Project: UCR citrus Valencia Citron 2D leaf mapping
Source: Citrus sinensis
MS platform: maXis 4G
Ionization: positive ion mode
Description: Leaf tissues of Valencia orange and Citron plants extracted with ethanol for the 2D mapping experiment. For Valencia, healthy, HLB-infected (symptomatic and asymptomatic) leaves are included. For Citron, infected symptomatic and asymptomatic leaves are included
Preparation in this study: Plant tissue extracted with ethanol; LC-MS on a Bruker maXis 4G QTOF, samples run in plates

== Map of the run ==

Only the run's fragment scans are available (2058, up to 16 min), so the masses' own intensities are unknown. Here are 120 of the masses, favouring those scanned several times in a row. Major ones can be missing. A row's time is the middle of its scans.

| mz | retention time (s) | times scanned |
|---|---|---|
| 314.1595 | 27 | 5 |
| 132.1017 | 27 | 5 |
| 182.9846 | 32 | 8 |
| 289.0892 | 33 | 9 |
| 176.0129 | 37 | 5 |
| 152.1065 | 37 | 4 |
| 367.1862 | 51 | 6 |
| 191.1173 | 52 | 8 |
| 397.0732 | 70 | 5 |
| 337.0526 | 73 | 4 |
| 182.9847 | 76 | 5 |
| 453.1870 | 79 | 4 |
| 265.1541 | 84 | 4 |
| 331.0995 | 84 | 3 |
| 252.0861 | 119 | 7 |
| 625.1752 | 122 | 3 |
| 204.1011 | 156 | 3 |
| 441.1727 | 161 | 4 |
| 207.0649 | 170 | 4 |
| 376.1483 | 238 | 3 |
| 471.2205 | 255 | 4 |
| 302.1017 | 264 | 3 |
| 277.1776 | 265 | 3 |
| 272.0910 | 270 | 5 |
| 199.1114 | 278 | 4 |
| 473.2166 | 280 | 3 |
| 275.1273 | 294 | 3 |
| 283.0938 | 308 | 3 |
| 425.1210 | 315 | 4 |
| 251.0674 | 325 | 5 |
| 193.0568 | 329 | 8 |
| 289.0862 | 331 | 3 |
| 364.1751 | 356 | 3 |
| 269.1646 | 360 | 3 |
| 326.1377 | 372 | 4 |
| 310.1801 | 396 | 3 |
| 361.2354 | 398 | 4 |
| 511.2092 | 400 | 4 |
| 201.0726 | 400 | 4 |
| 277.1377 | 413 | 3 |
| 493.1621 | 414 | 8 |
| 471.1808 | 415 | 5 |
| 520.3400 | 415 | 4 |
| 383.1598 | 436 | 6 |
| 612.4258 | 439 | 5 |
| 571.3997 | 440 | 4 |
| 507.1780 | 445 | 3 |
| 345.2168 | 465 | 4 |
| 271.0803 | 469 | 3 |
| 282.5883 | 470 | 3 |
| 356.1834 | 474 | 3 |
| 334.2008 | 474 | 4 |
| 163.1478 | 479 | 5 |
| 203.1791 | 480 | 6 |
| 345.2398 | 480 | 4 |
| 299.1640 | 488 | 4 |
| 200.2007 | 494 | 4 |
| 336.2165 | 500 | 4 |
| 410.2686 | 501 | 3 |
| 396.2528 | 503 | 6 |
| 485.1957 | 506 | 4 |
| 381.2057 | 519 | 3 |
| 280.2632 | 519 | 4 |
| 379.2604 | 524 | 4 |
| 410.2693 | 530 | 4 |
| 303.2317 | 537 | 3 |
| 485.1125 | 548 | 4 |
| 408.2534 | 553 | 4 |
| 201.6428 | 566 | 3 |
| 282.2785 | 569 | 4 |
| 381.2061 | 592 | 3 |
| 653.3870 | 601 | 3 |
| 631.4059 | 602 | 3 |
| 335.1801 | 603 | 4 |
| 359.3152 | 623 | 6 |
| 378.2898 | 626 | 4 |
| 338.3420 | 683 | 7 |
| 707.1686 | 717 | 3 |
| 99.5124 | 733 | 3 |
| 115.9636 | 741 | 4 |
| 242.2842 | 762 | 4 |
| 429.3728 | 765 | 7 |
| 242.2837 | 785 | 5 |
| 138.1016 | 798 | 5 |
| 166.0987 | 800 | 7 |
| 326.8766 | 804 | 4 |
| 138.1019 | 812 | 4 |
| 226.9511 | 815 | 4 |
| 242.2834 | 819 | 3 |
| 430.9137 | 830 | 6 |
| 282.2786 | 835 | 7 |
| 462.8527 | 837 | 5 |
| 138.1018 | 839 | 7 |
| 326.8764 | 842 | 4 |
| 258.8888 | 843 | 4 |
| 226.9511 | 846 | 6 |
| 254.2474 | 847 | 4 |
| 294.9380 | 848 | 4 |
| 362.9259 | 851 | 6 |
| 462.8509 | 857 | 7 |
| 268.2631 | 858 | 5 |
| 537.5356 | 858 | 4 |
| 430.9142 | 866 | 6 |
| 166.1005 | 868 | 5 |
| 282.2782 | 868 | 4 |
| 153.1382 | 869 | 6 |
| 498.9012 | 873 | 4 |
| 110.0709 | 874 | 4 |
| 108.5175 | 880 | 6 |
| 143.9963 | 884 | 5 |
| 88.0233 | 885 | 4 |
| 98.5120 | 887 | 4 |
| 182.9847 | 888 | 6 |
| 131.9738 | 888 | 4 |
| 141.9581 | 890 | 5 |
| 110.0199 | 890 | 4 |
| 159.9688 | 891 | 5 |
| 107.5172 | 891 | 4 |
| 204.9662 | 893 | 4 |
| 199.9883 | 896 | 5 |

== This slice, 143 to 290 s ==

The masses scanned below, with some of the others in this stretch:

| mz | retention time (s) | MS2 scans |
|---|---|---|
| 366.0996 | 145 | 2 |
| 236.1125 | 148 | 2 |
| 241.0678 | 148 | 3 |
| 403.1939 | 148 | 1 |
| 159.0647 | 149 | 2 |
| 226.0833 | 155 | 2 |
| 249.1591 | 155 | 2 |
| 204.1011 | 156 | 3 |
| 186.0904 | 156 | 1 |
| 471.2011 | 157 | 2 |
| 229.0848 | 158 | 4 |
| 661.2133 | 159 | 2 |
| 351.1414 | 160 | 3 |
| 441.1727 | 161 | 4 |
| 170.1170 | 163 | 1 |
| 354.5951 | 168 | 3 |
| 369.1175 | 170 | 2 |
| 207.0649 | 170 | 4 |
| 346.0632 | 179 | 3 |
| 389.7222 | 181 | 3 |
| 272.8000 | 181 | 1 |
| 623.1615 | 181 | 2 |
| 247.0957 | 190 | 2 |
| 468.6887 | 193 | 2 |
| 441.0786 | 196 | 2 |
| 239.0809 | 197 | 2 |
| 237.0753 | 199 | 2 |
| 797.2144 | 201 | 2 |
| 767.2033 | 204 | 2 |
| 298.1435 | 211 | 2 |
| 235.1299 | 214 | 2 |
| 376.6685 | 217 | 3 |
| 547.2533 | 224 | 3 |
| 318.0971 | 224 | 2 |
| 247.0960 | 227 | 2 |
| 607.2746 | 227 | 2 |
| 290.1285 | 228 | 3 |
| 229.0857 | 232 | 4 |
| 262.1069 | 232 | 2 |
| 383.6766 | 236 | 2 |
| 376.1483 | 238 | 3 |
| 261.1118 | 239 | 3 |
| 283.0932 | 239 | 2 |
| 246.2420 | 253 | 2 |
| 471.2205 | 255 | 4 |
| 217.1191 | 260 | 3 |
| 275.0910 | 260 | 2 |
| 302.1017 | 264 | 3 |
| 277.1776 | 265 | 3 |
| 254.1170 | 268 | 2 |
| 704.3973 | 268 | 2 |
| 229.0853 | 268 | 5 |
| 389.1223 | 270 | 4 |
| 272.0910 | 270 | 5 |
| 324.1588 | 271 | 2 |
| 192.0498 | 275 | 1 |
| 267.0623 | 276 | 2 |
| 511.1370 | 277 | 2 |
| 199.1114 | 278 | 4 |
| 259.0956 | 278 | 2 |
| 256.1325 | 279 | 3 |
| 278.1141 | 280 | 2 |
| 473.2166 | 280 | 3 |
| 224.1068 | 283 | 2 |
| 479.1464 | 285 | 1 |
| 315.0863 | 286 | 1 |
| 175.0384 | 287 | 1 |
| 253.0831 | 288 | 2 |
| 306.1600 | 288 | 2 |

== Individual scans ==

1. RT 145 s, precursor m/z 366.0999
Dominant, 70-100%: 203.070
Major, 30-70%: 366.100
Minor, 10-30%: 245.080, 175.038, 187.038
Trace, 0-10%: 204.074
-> Ion formula C17H20NO6S+; adduct and structure open.
Peaks: 366.100 C17H20NO6S+ precursor; 245.080 C14H13O4+; 203.070 C12H11O3+; 187.038 C11H7O3+

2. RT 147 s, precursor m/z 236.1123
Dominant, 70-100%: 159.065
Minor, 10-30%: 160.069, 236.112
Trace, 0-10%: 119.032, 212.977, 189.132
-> Ion formula C9H18NO6+; adduct and structure open.
Peaks: 236.112 C9H18NO6+ precursor; 159.065 C7H11O4+ (C2H7NO2 lost)

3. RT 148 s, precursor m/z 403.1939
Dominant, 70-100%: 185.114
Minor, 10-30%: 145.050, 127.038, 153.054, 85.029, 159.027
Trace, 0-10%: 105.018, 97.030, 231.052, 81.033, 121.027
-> By mass alone: 105.018 C3H5O4+, 85.029 C4H5O2+.

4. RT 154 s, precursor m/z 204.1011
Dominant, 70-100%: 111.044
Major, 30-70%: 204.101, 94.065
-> Ion formula C12H14NO2+; adduct and structure open.
Peaks: 204.101 C12H14NO2+ precursor; 111.044 C6H7O2+ (C6H7N lost); 94.065 C6H8N+
Structure candidates for C12H13NO2 [M+H]+, most likely first: [5-(anilinomethyl)furan-2-yl]methanol, OCc1ccc(CNc2ccccc2)o1 0.18; something else 0.82

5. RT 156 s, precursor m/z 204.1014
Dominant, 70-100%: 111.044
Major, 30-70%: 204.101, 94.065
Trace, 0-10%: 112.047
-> Ion formula C12H14NO2+; adduct and structure open.
Peaks: 204.101 C12H14NO2+ precursor; 111.044 C6H7O2+ (C6H7N lost); 94.065 C6H8N+

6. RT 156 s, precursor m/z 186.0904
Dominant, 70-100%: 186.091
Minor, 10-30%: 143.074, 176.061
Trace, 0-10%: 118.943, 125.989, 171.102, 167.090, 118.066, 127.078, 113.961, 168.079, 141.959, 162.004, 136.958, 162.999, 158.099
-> Tentative composition C12H12NO+. This ion alone may not settle the call.

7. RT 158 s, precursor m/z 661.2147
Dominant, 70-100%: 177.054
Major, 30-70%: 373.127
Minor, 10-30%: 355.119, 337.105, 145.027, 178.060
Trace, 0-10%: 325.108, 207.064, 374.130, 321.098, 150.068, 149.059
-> Ion formula C32H37O15+; adduct and structure open.
Peaks: 373.127 C20H21O7+; 337.105 C20H17O5+; 325.108 C19H17O5+; 321.098 C16H17O7+; 207.064 C11H11O4+; 177.054 C10H9O3+; 149.059 C9H9O2+; 145.027 C9H5O2+

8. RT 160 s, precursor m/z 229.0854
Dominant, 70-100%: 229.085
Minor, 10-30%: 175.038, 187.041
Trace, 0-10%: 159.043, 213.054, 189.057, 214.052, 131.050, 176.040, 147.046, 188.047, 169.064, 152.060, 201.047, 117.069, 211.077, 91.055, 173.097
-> Ion formula C14H13O3+; adduct and structure open.
Peaks: 229.085 C14H13O3+ precursor; 213.054 C13H9O3+ (CH4 lost); 175.038 C10H7O3+ (C4H6 lost); 169.064 C12H9O+ (C2H4O2 lost); 159.043 C10H7O2+ (C4H6O lost); 131.050 C9H7O+ (C5H6O2 lost); 117.069 C9H9+
Structure candidates, most likely first: Marmesin, CC(C)(O)C1Cc2cc3ccc(=O)oc3cc2O1 as [M+H-H2O]+ 0.12; 2-prop-1-en-2-yl-2,3-dihydrofuro[2,3-g]chromen-6-one, C=C(C)C1Cc2cc3oc(=O)ccc3cc2O1 as [M+H]+ 0.11; angenomalin, C=C(C)C1Cc2c(ccc3ccc(=O)oc23)O1 as [M+H]+ 0.08; something else 0.69

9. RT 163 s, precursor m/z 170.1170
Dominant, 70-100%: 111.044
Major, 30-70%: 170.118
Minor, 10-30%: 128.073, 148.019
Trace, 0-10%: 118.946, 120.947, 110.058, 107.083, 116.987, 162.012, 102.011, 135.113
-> Ion formula C9H16NO2+; adduct and structure open.
Peaks: 170.118 C9H16NO2+ precursor; 111.044 C6H7O2+ (C3H9N lost)

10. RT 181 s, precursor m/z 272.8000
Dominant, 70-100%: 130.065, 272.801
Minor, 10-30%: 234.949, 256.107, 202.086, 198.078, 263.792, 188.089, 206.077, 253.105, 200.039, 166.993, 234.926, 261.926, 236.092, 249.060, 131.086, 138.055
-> No confident match or formula.

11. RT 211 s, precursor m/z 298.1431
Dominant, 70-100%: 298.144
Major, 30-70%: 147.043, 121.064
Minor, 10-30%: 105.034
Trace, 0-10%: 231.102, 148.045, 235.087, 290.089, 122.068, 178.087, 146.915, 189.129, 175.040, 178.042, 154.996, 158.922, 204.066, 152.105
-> Ion formula C18H20NO3+; adduct and structure open.
Peaks: 298.144 C18H20NO3+ precursor; 231.102 C14H15O3+ (C4H5N lost); 204.066 C11H10NO3+ (C7H10 lost); 178.087 C10H12NO2+; 147.043 C9H7O2+; 121.064 C8H9O+; 105.034 C7H5O+

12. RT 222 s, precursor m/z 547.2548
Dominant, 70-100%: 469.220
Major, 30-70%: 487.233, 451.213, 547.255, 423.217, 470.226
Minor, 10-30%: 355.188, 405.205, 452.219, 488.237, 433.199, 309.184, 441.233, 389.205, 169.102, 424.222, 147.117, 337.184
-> Ion formula C29H39O10+; adduct and structure open.
Peaks: 547.255 C29H39O10+ precursor; 487.233 C27H35O8+ (C2H4O2 lost); 469.220 C27H33O7+ (C2H6O3 lost); 452.219 C27H32O6+•; 451.213 C27H31O6+; 433.199 C27H29O5+; 423.217 C26H31O5+; 405.205 C26H29O4+; 355.188 C22H27O4+; 337.184 C15H29O8+; 309.184 C21H25O2+; 169.102 C13H13+; 147.117 C11H15+

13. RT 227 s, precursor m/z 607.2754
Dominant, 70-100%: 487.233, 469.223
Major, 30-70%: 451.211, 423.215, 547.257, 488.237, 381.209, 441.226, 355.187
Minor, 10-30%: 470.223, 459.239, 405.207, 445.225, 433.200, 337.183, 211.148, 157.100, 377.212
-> Likely formula C31H42O12 ([M+H]+, ion C31H43O12+).
Peaks: 487.233 C27H35O8+; 469.223 C27H33O7+; 459.239 C26H35O7+; 441.226 C26H33O6+; 423.215 C26H31O5+; 377.212 C25H29O3+; 337.183 C15H29O8+; 211.148 C16H19+

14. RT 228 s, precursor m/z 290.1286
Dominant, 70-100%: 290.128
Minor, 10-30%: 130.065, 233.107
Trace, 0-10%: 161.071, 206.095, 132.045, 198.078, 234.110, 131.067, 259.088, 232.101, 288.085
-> Likely formula C18H15N3O ([M+H]+, ion C18H16N3O+).
Peaks: 290.128 C18H16N3O+ precursor; 233.107 C16H13N2+ (C2H3NO lost); 206.095 C15H12N+ (C3H4N2O lost); 161.071 C9H9N2O+; 132.045 C8H6NO+; 130.065 C9H8N+

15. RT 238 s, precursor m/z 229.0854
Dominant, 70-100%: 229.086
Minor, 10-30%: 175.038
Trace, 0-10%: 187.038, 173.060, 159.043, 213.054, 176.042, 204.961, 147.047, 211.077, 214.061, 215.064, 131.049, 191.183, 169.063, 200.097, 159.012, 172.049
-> Likely formula C14H12O3 ([M+H]+, ion C14H13O3+).
Peaks: 229.086 C14H13O3+ precursor; 214.061 C13H10O3+•; 213.054 C13H9O3+ (CH4 lost); 187.038 C11H7O3+ (C3H6 lost); 175.038 C10H7O3+ (C4H6 lost); 173.060 C11H9O2+ (C3H4O lost); 159.043 C10H7O2+ (C4H6O lost); 131.049 C9H7O+ (C5H6O2 lost)
Structure candidates for C14H12O3 [M+H]+, most likely first: Seselin, CC1(C)C=Cc2c(ccc3ccc(=O)oc23)O1 0.18; Xanthyletin, CC1(C)C=Cc2cc3ccc(=O)oc3cc2O1 0.11; something else 0.71

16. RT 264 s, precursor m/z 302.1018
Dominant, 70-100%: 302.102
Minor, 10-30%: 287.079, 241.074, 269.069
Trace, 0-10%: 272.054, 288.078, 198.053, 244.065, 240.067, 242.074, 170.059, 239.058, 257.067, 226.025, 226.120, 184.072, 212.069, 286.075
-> Likely formula C16H15NO5 ([M+H]+, ion C16H16NO5+).
Peaks: 302.102 C16H16NO5+ precursor; 287.079 C15H13NO5+•; 272.054 C14H10NO5+ (C2H6 lost); 241.074 C14H11NO3+•; 212.069 C13H10NO2+ (C3H6O3 lost); 170.059 C11H8NO+
Structure candidates for C16H15NO5 [M+H]+, most likely first: Citpressine I, COc1cc(O)c2c(=O)c3ccc(O)c(OC)c3n(C)c2c1 0.15; grandisine I, COc1cc(O)c2c(=O)c3ccc(OC)c(O)c3n(C)c2c1 0.05; something else 0.80

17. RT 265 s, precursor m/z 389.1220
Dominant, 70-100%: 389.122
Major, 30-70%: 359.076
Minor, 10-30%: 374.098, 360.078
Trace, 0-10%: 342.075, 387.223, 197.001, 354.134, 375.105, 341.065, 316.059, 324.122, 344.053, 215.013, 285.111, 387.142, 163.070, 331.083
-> Likely formula C20H20O8 ([M+H]+, ion C20H21O8+). Likely class: Flavonoids.
Peaks: 389.122 C20H21O8+ precursor; 374.098 C19H18O8+•; 359.076 C18H15O8+ (C2H6 lost); 342.075 C18H14O7+•; 341.065 C18H13O7+; 285.111 C17H17O4+
Structure candidates for C20H20O8 [M+H]+, most likely first: 5-Demethylnobiletin, COc1ccc(-c2cc(=O)c3c(O)c(OC)c(OC)c(OC)c3o2)cc1OC 0.07; 4'-hydroxy-3',5,6,7,8-pentamethoxyflavone, COc1cc(-c2cc(=O)c3c(OC)c(OC)c(OC)c(OC)c3o2)ccc1O 0.04; UNII-8YB4C23QVN, COc1ccc(-c2cc(=O)c3c(OC)c(OC)c(O)c(OC)c3o2)cc1OC 0.04; something else 0.85

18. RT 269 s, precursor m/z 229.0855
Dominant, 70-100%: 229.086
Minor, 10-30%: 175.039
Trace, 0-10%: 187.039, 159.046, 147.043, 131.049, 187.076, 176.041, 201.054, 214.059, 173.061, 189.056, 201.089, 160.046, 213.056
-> Likely formula C14H12O3 ([M+H]+, ion C14H13O3+).
Peaks: 229.086 C14H13O3+ precursor; 201.054 C12H9O3+ (C2H4 lost); 187.076 C12H11O2+ (C2H2O lost); 187.039 C11H7O3+ (C3H6 lost); 175.039 C10H7O3+ (C4H6 lost); 147.043 C9H7O2+ (C5H6O lost); 131.049 C9H7O+ (C5H6O2 lost)
Structure candidates for C14H12O3 [M+H]+, most likely first: Seselin, CC1(C)C=Cc2c(ccc3ccc(=O)oc23)O1 0.10; Xanthyletin, CC1(C)C=Cc2cc3ccc(=O)oc3cc2O1 0.10; something else 0.80

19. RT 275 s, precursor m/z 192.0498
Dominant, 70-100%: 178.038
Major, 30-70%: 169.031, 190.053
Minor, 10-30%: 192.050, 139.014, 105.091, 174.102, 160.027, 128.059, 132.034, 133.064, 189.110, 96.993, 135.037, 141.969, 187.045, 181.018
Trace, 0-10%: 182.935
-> No confident match or formula.

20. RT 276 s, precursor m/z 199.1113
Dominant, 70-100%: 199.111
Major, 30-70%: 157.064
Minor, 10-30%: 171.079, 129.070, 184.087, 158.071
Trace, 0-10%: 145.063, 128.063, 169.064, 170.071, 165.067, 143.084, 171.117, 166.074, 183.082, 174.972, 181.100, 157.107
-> Ion formula C14H15O+; adduct and structure open.
Peaks: 199.111 C14H15O+ precursor; 184.087 C13H12O+•; 181.100 C14H13+ (H2O lost); 171.117 C13H15+ (CO lost); 169.064 C12H9O+ (C2H6 lost); 158.071 C11H10O+•; 157.064 C11H9O+ (C3H6 lost); 129.070 C10H9+ (C4H6O lost)

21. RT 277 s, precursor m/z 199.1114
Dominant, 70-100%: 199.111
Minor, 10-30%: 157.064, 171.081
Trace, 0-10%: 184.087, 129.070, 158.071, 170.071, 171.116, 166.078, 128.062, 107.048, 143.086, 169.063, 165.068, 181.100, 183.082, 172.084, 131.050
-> Ion formula C14H15O+; adduct and structure open.
Peaks: 199.111 C14H15O+ precursor; 171.116 C13H15+ (CO lost); 171.081 C12H11O+ (C2H4 lost); 166.078 C13H10+•; 157.064 C11H9O+ (C3H6 lost); 143.086 C11H11+ (C3H4O lost); 131.050 C9H7O+ (C5H8 lost); 129.070 C10H9+ (C4H6O lost); 128.062 C10H8+•

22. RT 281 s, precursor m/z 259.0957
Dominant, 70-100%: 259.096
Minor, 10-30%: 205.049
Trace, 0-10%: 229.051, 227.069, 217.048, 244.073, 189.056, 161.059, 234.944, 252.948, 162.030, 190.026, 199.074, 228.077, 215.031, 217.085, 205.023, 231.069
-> Ion formula C15H15O4+; adduct and structure open.
Peaks: 259.096 C15H15O4+ precursor; 244.073 C14H12O4+•; 228.077 C14H12O3+•; 227.069 C14H11O3+ (CH4O lost); 217.085 C13H13O3+ (C2H2O lost); 217.048 C12H9O4+ (C3H6 lost); 205.049 C11H9O4+ (C4H6 lost); 190.026 C10H6O4+•; 161.059 C10H9O2+ (C5H6O2 lost)
Structure candidates, most likely first: Ptaeroxylin, CC1=CCc2c(cc3oc(C)cc(=O)c3c2O)OC1 as [M+H]+ 0.19; C=C(C)C(O)Cc1c(O)c(OC)cc2ccc(=O)oc12 as [M+H-H2O]+ 0.10; something else 0.71

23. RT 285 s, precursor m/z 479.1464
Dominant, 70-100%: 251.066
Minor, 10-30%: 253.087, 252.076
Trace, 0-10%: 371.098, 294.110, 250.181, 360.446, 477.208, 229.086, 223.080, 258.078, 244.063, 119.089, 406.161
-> Ion formula C28H24NaO6+; adduct and structure open. This scan alone may not settle the call.
Peaks: 253.087 C16H13O3+; 252.076 C14H13NaO3+•; 251.066 C14H12NaO3+; 229.086 C14H13O3+

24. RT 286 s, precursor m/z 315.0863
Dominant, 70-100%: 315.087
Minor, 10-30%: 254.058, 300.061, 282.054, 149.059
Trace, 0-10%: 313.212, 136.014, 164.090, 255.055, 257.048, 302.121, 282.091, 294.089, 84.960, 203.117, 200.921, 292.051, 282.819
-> Likely formula C17H14O6 ([M+H]+, ion C17H15O6+).
Peaks: 315.087 C17H15O6+ precursor; 300.061 C16H12O6+•; 254.058 C15H10O4+•; 149.059 C9H9O2+

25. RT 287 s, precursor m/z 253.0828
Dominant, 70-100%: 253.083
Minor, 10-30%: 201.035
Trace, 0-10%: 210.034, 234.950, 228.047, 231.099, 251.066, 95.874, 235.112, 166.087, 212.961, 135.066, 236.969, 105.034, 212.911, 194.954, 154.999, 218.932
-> Tentative composition C14H14NaO3+. This ion alone may not settle the call.

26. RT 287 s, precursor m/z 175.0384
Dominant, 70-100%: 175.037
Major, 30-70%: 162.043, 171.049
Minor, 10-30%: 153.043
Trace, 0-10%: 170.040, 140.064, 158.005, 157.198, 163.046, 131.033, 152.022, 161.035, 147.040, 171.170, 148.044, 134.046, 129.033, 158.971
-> Ion formula C10H7O3+; adduct and structure open. This scan alone may not settle the call. Some main peaks are unassigned, so the spectrum may be mixed.

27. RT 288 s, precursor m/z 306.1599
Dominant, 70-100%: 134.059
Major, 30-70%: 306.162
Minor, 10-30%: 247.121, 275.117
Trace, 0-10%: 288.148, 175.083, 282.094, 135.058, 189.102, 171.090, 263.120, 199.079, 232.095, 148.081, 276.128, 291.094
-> Losses from the precursor: CH5N to 275.117. Ranked ion formulas (unconfirmed): C19H20N3O+, score 0.48.

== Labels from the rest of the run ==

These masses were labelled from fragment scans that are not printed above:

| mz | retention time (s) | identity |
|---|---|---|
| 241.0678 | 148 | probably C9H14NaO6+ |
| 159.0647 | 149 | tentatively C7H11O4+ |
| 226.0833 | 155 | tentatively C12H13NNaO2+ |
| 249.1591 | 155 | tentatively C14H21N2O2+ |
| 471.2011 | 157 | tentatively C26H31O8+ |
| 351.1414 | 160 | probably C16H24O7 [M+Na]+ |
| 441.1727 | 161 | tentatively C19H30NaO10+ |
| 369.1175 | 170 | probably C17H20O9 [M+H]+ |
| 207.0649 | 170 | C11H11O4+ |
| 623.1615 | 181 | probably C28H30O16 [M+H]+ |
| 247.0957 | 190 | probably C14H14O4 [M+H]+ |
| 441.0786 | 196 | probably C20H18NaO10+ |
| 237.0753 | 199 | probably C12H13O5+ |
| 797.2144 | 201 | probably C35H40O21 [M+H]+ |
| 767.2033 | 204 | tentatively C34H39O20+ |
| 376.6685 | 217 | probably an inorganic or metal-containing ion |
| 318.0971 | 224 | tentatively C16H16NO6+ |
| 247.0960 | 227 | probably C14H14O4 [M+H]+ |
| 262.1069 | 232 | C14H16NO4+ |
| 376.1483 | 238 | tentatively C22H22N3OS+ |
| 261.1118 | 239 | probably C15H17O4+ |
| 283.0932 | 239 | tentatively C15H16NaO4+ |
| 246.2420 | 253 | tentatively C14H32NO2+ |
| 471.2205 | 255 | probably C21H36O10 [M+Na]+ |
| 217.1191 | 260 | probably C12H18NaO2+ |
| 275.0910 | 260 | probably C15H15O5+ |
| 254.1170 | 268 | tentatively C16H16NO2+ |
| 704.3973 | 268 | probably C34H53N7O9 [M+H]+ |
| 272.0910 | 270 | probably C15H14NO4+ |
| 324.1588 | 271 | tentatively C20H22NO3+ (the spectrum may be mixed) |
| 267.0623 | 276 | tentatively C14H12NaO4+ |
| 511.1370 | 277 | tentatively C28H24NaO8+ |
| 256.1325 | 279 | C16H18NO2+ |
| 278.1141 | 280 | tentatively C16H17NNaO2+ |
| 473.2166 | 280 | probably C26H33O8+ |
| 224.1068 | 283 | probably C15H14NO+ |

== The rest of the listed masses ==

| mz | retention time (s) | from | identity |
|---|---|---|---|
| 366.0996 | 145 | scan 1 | C17H20NO6S+ |
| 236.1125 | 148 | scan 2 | C9H18NO6+ |
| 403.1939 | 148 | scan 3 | unlabelled |
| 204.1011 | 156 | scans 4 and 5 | C12H14NO2+ |
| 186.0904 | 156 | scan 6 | tentatively C12H12NO+ |
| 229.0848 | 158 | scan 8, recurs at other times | C14H13O3+ (perhaps background, or a peak's tail) |
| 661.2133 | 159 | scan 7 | C32H37O15+ |
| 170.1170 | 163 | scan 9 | C9H16NO2+ |
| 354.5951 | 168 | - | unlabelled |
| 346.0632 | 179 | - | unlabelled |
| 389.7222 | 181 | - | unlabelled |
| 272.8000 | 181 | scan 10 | unlabelled |
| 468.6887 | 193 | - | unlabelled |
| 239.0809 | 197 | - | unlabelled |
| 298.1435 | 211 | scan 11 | C18H20NO3+ |
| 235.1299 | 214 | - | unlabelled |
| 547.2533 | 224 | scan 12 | C29H39O10+ |
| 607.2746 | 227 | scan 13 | probably C31H42O12 [M+H]+ |
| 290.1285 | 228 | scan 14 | probably C18H15N3O [M+H]+ |
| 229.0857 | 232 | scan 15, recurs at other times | probably C14H12O3 [M+H]+ (perhaps background, or a peak's tail) |
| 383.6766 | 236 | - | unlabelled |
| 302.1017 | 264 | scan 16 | probably C16H15NO5 [M+H]+ |
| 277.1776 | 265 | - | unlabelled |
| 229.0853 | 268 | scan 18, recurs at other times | probably C14H12O3 [M+H]+ (perhaps background, or a peak's tail) |
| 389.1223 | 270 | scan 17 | probably C20H20O8 [M+H]+ |
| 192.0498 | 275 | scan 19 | unlabelled |
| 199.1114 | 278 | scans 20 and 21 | C14H15O+ |
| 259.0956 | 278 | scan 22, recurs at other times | C15H15O4+ (perhaps background, or a peak's tail) |
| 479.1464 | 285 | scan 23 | probably C28H24NaO6+ |
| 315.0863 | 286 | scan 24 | probably C17H14O6 [M+H]+ |
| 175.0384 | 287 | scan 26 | probably C10H7O3+ (the spectrum may be mixed) |
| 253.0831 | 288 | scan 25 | tentatively C14H14NaO3+ |
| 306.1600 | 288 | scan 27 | unlabelled |